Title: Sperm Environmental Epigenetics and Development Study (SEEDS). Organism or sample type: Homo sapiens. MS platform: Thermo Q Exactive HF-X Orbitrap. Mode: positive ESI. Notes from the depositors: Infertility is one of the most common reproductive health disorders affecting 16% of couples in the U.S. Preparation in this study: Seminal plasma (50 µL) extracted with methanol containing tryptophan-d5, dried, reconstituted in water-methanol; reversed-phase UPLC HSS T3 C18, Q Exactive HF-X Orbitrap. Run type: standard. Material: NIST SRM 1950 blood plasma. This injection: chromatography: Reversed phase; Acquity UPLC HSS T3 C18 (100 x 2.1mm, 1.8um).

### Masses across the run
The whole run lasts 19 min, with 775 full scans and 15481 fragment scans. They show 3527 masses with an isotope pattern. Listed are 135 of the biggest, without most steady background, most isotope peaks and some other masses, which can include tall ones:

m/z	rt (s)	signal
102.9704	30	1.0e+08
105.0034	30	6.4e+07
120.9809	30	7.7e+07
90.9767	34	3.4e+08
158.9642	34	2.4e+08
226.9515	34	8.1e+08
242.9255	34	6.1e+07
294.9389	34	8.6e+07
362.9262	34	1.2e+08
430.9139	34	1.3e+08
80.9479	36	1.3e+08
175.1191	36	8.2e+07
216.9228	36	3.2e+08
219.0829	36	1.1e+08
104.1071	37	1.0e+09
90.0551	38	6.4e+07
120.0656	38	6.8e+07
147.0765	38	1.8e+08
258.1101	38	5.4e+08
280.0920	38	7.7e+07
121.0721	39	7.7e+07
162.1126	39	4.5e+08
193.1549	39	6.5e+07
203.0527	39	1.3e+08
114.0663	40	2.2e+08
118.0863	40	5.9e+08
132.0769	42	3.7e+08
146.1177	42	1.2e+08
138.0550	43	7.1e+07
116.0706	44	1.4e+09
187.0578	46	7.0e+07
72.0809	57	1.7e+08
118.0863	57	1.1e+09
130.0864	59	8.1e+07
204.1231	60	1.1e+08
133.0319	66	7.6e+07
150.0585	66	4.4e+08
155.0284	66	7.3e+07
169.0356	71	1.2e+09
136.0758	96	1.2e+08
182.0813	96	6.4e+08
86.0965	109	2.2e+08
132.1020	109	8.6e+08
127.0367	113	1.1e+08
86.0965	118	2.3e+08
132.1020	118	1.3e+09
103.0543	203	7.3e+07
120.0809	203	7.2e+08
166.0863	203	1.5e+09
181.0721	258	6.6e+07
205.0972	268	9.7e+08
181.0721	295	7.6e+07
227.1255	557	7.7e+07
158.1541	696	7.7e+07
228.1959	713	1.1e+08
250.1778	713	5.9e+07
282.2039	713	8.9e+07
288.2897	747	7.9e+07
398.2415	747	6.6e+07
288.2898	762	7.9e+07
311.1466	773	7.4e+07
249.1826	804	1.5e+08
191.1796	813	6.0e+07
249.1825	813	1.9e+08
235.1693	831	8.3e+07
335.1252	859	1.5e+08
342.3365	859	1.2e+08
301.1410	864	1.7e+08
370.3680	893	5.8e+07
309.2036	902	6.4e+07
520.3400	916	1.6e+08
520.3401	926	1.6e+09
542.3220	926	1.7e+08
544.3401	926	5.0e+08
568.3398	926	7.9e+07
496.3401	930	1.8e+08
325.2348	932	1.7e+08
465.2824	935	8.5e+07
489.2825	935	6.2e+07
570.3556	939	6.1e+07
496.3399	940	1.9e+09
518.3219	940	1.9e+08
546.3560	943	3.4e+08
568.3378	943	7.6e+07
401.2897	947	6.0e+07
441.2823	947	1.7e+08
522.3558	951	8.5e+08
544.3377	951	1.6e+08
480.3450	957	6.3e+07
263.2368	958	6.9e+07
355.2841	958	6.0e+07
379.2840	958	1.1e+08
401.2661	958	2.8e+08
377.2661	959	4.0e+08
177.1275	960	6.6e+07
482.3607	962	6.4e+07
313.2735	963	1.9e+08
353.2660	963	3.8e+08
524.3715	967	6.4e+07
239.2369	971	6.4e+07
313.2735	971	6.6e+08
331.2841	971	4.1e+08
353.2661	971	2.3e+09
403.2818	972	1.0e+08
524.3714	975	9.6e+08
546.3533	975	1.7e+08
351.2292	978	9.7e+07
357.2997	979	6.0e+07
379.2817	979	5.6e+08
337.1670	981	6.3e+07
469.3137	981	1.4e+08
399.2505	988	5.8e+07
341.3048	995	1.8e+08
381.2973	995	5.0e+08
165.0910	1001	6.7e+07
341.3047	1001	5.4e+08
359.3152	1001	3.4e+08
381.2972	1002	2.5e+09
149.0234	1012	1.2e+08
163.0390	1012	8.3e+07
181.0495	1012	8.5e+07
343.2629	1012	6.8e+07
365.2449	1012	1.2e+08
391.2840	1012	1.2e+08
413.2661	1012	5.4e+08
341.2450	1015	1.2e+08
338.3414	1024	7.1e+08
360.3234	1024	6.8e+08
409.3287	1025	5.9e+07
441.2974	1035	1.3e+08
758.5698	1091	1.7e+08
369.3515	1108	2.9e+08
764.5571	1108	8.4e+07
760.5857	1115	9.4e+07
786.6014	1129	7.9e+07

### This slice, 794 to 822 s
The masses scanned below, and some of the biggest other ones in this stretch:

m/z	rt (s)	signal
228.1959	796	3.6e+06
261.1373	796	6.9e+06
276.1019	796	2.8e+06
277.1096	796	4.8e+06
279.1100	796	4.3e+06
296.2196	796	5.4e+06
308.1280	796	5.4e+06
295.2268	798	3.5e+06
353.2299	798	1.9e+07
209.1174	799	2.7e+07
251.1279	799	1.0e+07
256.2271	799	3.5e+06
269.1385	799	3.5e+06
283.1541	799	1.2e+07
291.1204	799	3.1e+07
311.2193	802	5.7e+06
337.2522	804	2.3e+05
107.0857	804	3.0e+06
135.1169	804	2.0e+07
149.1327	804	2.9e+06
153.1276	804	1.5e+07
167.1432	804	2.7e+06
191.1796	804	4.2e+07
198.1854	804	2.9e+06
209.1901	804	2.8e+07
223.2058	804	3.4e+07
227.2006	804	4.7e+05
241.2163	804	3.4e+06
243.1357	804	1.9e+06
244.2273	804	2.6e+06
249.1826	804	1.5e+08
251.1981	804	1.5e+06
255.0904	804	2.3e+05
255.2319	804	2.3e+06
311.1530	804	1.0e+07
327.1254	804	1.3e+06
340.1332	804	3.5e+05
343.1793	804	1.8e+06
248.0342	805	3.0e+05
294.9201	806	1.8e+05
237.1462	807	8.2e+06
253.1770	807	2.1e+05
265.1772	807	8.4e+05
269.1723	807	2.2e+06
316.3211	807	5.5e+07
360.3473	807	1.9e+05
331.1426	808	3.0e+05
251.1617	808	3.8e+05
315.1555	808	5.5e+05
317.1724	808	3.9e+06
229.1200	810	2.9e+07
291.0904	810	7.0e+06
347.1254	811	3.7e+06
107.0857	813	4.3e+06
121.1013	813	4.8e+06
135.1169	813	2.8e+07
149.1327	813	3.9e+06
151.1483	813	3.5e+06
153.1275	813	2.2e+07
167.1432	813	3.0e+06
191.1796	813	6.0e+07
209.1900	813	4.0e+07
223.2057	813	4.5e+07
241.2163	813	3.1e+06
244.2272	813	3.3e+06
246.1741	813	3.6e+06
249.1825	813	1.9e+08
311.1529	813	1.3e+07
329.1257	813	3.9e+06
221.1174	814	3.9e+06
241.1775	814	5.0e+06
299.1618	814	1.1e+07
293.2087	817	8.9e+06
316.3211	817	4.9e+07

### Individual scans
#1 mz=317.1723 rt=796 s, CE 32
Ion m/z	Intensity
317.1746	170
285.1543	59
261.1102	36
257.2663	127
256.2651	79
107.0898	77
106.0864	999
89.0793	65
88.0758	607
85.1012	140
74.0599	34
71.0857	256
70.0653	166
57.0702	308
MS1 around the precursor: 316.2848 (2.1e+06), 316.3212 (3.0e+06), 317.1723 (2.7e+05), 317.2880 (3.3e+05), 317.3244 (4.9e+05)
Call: Small ions: 106.0864 C4H12NO2+, 88.0758 C4H10NO+, 85.1012 C6H13+, 71.0857 C5H11+, 70.0653 C4H8N+, 57.0702 C4H9+. Possible markers: 70.0653 (proline immonium). The spectrum may be mixed.

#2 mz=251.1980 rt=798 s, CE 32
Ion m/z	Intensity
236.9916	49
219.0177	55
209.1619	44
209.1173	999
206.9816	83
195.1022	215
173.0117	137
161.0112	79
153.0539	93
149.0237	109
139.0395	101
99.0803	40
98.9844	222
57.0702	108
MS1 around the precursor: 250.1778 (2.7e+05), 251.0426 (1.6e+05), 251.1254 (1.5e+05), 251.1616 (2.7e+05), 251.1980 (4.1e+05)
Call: Small ions: 57.0702 C4H9+. The spectrum may be mixed.

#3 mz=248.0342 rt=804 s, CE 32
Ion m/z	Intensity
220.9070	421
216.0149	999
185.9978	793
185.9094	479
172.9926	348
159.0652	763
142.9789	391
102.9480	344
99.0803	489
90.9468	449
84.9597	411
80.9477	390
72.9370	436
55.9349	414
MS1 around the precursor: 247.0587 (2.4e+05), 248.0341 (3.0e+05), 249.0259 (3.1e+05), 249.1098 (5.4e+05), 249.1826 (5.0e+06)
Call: Likely inorganic or metal-containing ion.

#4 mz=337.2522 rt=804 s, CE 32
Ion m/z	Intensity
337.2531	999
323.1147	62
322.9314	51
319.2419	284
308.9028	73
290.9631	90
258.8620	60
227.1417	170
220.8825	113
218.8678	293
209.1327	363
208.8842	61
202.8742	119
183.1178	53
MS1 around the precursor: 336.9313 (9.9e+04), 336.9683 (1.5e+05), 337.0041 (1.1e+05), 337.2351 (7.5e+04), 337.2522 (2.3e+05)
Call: The ion is C24H33O+. Possibly formed in the source. The spectrum may be mixed.

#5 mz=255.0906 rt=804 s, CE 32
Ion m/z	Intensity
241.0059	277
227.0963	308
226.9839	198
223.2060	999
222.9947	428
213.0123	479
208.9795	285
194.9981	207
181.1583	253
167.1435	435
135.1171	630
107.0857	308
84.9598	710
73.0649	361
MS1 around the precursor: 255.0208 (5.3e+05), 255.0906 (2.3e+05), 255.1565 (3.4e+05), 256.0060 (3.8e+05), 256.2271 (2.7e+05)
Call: Losses from the precursor: CO to 227.0963. Small ions: 135.1171 C10H15+, 107.0857 C8H11+, 73.0649 C4H9O+. The spectrum may be mixed.

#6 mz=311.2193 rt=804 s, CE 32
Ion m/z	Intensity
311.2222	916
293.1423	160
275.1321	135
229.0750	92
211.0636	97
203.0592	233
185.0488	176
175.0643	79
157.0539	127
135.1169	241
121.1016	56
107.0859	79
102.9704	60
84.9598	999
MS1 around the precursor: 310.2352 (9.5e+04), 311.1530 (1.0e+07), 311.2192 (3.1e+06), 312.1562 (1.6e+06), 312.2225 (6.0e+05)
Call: Small ions: 107.0859 C8H11+. The spectrum may be mixed.

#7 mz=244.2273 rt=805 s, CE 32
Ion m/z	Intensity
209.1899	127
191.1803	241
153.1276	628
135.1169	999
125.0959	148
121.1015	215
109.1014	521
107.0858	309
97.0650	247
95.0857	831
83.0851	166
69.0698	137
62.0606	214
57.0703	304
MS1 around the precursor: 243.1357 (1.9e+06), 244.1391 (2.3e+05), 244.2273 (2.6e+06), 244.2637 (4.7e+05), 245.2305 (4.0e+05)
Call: Best ion formula, uncertain: C14H30NO2+.
Annotated peaks: 57.0703 C4H9+; 69.0698 C5H9+; 83.0851 C6H11+; 95.0857 C7H11+; 97.0650 C6H9O+; 107.0858 C8H11+; 109.1014 C8H13+; 121.1015 C9H13+; 125.0959 C8H13O+; 191.1803 C14H23+; 209.1899 C14H25O+

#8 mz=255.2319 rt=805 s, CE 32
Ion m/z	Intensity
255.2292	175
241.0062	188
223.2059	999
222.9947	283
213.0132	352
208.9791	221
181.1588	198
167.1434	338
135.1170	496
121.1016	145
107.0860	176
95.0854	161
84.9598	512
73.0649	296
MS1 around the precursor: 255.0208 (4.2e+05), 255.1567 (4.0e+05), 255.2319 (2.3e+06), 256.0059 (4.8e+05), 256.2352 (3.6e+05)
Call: The ion is C16H31O2+. A better scan would help confirm this.
Annotated peaks: 73.0649 C4H9O+; 95.0854 C7H11+; 107.0860 C8H11+; 121.1016 C9H13+; 135.1170 C10H15+; 167.1434 C11H19O+; 181.1588 C12H21O+; 223.2059 C15H27O+; 255.2292 C16H31O2+ (precursor)

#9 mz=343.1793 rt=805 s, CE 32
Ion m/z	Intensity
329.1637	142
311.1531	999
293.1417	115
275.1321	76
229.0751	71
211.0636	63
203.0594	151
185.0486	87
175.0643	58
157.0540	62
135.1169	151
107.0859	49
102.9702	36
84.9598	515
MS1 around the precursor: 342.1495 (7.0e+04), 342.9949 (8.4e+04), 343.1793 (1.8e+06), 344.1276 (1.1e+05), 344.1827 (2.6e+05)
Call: Losses from the precursor: CH4O to 311.1531. Small ions: 135.1169 C10H15+.

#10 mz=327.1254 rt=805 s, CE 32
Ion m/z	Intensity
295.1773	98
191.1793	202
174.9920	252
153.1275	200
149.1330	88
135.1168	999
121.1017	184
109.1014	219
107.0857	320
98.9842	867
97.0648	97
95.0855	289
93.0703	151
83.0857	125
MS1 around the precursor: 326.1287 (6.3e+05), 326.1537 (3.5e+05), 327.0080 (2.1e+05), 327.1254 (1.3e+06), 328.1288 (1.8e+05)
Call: Small ions: 153.1275 C10H17O+, 149.1330 C11H17+, 135.1168 C10H15+, 121.1017 C9H13+, 109.1014 C8H13+, 107.0857 C8H11+, 97.0648 C6H9O+, 95.0855 C7H11+, 93.0703 C7H9+, 83.0857 C6H11+.

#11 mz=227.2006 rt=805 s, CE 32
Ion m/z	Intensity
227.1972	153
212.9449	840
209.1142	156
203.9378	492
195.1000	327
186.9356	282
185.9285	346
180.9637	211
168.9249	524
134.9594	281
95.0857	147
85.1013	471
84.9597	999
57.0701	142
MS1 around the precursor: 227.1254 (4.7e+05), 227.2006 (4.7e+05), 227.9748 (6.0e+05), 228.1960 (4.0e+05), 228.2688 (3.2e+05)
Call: The ion is C14H27O2+. Another ion of the same compound would help confirm this. Much of the strong signal is not assigned to this ion. The spectrum may be mixed.

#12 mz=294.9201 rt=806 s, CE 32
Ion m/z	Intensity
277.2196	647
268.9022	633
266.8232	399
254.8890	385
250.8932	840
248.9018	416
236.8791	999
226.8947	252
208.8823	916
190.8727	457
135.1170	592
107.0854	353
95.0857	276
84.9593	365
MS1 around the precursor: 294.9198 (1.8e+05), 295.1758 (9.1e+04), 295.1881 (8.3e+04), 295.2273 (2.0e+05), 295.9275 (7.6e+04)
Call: Likely inorganic or metal-containing ion. A better scan would help confirm this. The spectrum may be mixed.

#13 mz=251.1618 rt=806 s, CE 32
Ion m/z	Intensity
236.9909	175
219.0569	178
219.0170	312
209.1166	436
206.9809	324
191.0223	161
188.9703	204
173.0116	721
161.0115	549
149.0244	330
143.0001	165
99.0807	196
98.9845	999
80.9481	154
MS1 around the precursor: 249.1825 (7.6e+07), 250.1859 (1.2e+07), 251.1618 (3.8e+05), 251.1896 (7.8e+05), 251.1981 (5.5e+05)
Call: Best ion formula, uncertain: C13H24NaO3+. Another ion of the same compound would help confirm this. The spectrum may be mixed.

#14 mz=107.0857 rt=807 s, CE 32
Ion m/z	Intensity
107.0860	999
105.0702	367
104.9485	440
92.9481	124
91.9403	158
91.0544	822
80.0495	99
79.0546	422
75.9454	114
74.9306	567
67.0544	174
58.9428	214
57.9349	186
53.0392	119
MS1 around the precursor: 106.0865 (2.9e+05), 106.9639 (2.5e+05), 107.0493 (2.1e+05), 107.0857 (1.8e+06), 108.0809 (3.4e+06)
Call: Elutes with scan 7, whose fragments include this mass, so it may be a piece formed before the scan. From this scan alone: The ion is C8H11+.

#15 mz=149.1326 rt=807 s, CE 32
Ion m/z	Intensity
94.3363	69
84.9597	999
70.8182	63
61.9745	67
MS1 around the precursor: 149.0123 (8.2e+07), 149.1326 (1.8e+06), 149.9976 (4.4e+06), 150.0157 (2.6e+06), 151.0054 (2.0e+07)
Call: The ion is C11H17+. Possibly formed in the source. Much of the strong signal is not assigned to this ion. The spectrum may be mixed.

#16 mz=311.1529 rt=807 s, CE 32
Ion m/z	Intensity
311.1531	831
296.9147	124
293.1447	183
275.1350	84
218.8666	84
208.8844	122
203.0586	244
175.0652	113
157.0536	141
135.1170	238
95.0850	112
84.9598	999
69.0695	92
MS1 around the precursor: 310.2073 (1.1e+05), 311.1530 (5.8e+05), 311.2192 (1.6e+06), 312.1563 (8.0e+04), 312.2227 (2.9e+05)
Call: Small ions: 135.1170 C10H15+, 69.0695 C5H9+. The spectrum may be mixed.

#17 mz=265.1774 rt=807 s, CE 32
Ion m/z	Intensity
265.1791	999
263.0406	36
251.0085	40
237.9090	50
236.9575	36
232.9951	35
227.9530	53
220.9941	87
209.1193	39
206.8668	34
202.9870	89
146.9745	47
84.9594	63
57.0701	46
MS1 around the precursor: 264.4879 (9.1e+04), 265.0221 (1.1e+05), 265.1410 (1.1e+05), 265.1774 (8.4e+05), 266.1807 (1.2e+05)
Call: Best ion formula, uncertain: C14H26NaO3+. Another ion of the same compound would help confirm this.

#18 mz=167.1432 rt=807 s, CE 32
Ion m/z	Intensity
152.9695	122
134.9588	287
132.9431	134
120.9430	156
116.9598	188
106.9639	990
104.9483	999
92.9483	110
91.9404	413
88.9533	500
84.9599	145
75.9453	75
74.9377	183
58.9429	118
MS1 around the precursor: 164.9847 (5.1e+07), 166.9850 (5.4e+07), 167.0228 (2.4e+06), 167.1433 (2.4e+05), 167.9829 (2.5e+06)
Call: The ion is C11H19O+. Possibly formed in the source. Much of the strong signal is not assigned to this ion. The spectrum may be mixed.

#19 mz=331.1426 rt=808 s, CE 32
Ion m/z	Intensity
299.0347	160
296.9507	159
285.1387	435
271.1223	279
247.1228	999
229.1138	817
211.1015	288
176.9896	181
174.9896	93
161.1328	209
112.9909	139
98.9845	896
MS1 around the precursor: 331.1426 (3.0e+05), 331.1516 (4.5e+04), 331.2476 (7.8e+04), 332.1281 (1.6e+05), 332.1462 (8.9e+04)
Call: Losses from the precursor: C2H4O2 to 271.1223. Small ions: 161.1328 C12H17+.

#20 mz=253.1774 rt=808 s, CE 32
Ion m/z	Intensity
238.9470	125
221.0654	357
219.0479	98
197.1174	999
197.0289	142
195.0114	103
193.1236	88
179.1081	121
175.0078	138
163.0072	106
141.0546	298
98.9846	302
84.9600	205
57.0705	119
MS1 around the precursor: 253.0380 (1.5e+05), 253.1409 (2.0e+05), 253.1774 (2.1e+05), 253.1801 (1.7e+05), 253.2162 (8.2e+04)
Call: Small ions: 57.0705 C4H9+. The spectrum may be mixed.

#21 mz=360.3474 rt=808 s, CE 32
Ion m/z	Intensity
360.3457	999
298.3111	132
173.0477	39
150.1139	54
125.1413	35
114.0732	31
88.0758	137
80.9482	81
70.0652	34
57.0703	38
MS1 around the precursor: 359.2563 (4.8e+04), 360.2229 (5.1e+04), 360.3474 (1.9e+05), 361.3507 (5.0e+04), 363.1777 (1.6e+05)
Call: Likely formula C21H45NO3 ([M+H]+, ion C21H46NO3+).
Chance of each structure for C21H45NO3 [M+H]+: CCCCCCCCCCCCCCCN(CCO)CCOCCO (in silico), p=0.21; other, p=0.79
Annotated peaks: 57.0703 C4H9+; 70.0652 C4H8N+; 88.0758 C4H10NO+; 298.3111 C19H40NO+; 360.3457 C21H46NO3+ (precursor)

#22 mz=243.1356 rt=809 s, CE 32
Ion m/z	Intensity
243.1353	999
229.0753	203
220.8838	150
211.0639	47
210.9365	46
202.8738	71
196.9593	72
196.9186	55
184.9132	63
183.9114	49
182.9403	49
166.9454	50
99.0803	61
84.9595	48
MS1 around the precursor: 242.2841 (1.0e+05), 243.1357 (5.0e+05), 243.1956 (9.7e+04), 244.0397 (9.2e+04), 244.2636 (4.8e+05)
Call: Small ions: 99.0803 C6H11O+.

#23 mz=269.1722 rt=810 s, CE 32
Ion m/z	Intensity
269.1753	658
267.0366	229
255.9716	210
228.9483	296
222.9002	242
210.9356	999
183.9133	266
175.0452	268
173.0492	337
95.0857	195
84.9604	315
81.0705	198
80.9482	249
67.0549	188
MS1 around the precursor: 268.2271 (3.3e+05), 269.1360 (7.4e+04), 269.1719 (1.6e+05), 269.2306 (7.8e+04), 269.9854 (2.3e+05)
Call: Small ions: 67.0549 C5H7+. The spectrum may be mixed.

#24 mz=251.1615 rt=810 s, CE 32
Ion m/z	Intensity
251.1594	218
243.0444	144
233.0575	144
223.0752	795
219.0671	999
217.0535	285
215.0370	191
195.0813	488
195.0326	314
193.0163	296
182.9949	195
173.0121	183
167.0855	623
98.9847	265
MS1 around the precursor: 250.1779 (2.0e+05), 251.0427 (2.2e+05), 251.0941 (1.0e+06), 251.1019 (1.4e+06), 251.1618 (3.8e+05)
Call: Best ion formula, uncertain: C13H24NaO3+. Another ion of the same compound would help confirm this. Much of the strong signal is not assigned to this ion. The spectrum may be mixed.

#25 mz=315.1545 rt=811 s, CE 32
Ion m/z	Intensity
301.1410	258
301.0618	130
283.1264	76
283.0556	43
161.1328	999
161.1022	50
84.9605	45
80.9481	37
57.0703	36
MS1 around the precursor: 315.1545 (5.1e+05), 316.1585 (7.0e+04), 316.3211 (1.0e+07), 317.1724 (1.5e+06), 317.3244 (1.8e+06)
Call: Small ions: 161.1328 C12H17+.

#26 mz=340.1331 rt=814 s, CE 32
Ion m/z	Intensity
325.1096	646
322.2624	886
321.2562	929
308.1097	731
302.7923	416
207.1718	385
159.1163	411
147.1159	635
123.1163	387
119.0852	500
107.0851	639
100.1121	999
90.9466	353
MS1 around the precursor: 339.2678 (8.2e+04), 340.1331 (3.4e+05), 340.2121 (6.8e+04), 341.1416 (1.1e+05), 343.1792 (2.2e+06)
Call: Best ion formula, uncertain: C15H22N3O4S+. The call may need more than this one scan.

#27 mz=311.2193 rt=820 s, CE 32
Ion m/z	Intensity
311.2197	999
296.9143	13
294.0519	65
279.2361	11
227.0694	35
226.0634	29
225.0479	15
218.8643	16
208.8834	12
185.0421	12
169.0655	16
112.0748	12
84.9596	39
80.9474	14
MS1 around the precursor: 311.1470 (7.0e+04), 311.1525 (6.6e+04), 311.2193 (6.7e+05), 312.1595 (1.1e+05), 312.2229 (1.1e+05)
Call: Unknown.

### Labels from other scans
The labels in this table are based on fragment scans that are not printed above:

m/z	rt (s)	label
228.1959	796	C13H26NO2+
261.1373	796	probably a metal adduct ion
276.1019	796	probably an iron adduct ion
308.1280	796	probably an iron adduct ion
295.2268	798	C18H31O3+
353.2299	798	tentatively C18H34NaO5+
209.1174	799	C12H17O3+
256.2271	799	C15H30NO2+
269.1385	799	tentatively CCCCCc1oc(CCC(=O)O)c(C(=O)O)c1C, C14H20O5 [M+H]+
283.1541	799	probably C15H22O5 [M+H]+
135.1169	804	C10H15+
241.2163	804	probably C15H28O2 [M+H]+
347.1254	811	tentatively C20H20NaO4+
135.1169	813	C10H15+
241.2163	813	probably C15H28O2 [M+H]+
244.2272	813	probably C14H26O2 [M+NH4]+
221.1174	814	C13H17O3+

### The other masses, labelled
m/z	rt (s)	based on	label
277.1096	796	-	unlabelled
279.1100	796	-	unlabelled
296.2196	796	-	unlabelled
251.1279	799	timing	probably [M+H-H2O]+ of the molecule that gives 269.1385 (tentatively CCCCCc1oc(CCC(=O)O)c(C(=O)O)c1C)
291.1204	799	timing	probably [M+Na]+ of the molecule that gives 269.1385 (tentatively CCCCCc1oc(CCC(=O)O)c(C(=O)O)c1C)
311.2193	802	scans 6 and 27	unlabelled
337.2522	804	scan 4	probably C24H33O+ (the spectrum may be mixed)
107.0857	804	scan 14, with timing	C8H11+, probably an in-source fragment of the molecule that gives 244.2273 (tentatively C14H26O2)
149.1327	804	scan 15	probably C11H17+ (the spectrum may be mixed)
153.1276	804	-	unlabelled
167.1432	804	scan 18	probably C11H19O+ (the spectrum may be mixed)
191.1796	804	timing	probably [M+H-2H2O]+ of the molecule that gives 244.2273 (tentatively C14H26O2)
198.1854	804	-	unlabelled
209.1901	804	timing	probably [M+H-H2O]+ of the molecule that gives 244.2273 (tentatively C14H26O2)
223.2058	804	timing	probably [M+H-H2O]+ of the molecule that gives 241.2163 (C15H28O2)
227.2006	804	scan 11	probably C14H27O2+ (the spectrum may be mixed)
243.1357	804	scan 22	unlabelled
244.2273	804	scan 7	tentatively C14H30NO2+, which with 249.1826, 209.1901, 191.1796 and 107.0857 fits [M+NH4]+ of C14H26O2
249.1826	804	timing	probably [M+Na]+ of the molecule that gives 244.2273 (tentatively C14H26O2)
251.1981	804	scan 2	unlabelled
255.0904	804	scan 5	unlabelled
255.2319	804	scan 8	probably C16H31O2+
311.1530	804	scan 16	unlabelled
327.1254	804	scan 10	unlabelled
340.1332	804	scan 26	tentatively C15H22N3O4S+
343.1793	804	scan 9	unlabelled
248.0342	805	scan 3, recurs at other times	probably an inorganic or metal-containing ion (perhaps background, or a peak's tail)
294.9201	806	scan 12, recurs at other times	probably an inorganic or metal-containing ion (perhaps background, or a peak's tail)
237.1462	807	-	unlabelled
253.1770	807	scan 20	unlabelled
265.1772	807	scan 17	tentatively C14H26NaO3+
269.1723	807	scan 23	unlabelled
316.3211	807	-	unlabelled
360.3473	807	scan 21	probably C21H45NO3 [M+H]+
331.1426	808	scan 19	unlabelled
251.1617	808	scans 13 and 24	tentatively C13H24NaO3+ (the spectrum may be mixed)
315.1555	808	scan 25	unlabelled
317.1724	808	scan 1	unlabelled
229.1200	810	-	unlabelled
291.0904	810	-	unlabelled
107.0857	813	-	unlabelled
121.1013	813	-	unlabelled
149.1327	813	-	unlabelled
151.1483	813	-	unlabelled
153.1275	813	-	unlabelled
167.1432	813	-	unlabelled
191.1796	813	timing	probably [M+H-2H2O]+ of the molecule that gives 244.2272 (C14H26O2)
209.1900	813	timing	probably [M+H-H2O]+ of the molecule that gives 244.2272 (C14H26O2)
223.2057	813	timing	probably [M+H-H2O]+ of the molecule that gives 241.2163 (C15H28O2)
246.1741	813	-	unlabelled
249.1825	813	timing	probably [M+Na]+ of the molecule that gives 244.2272 (C14H26O2)
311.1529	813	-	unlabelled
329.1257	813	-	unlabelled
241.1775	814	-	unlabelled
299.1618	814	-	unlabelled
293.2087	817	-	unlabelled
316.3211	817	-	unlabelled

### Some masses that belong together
- At 799 s, 3 masses probably come from one molecule, tentatively CCCCCc1oc(CCC(=O)O)c(C(=O)O)c1C (C14H20O5): 269.1385 [M+H]+, 291.1204 [M+Na]+ and 251.1279 [M+H-H2O]+.
- At 804 s, 2 masses probably come from one molecule, C15H28O2: 241.2163 [M+H]+ and 223.2058 [M+H-H2O]+.
- At 804 s, 5 masses probably come from one molecule, C14H26O2: 244.2273 [M+NH4]+, 249.1826 [M+Na]+, 209.1901 [M+H-H2O]+, 191.1796 [M+H-2H2O]+ and 107.0857 fragment.
- At 813 s, 4 masses probably come from one molecule, C14H26O2: 244.2272 [M+NH4]+, 249.1825 [M+Na]+, 209.1900 [M+H-H2O]+ and 191.1796 [M+H-2H2O]+.
- At 813 s, 2 masses probably come from one molecule, C15H28O2: 241.2163 [M+H]+ and 223.2057 [M+H-H2O]+.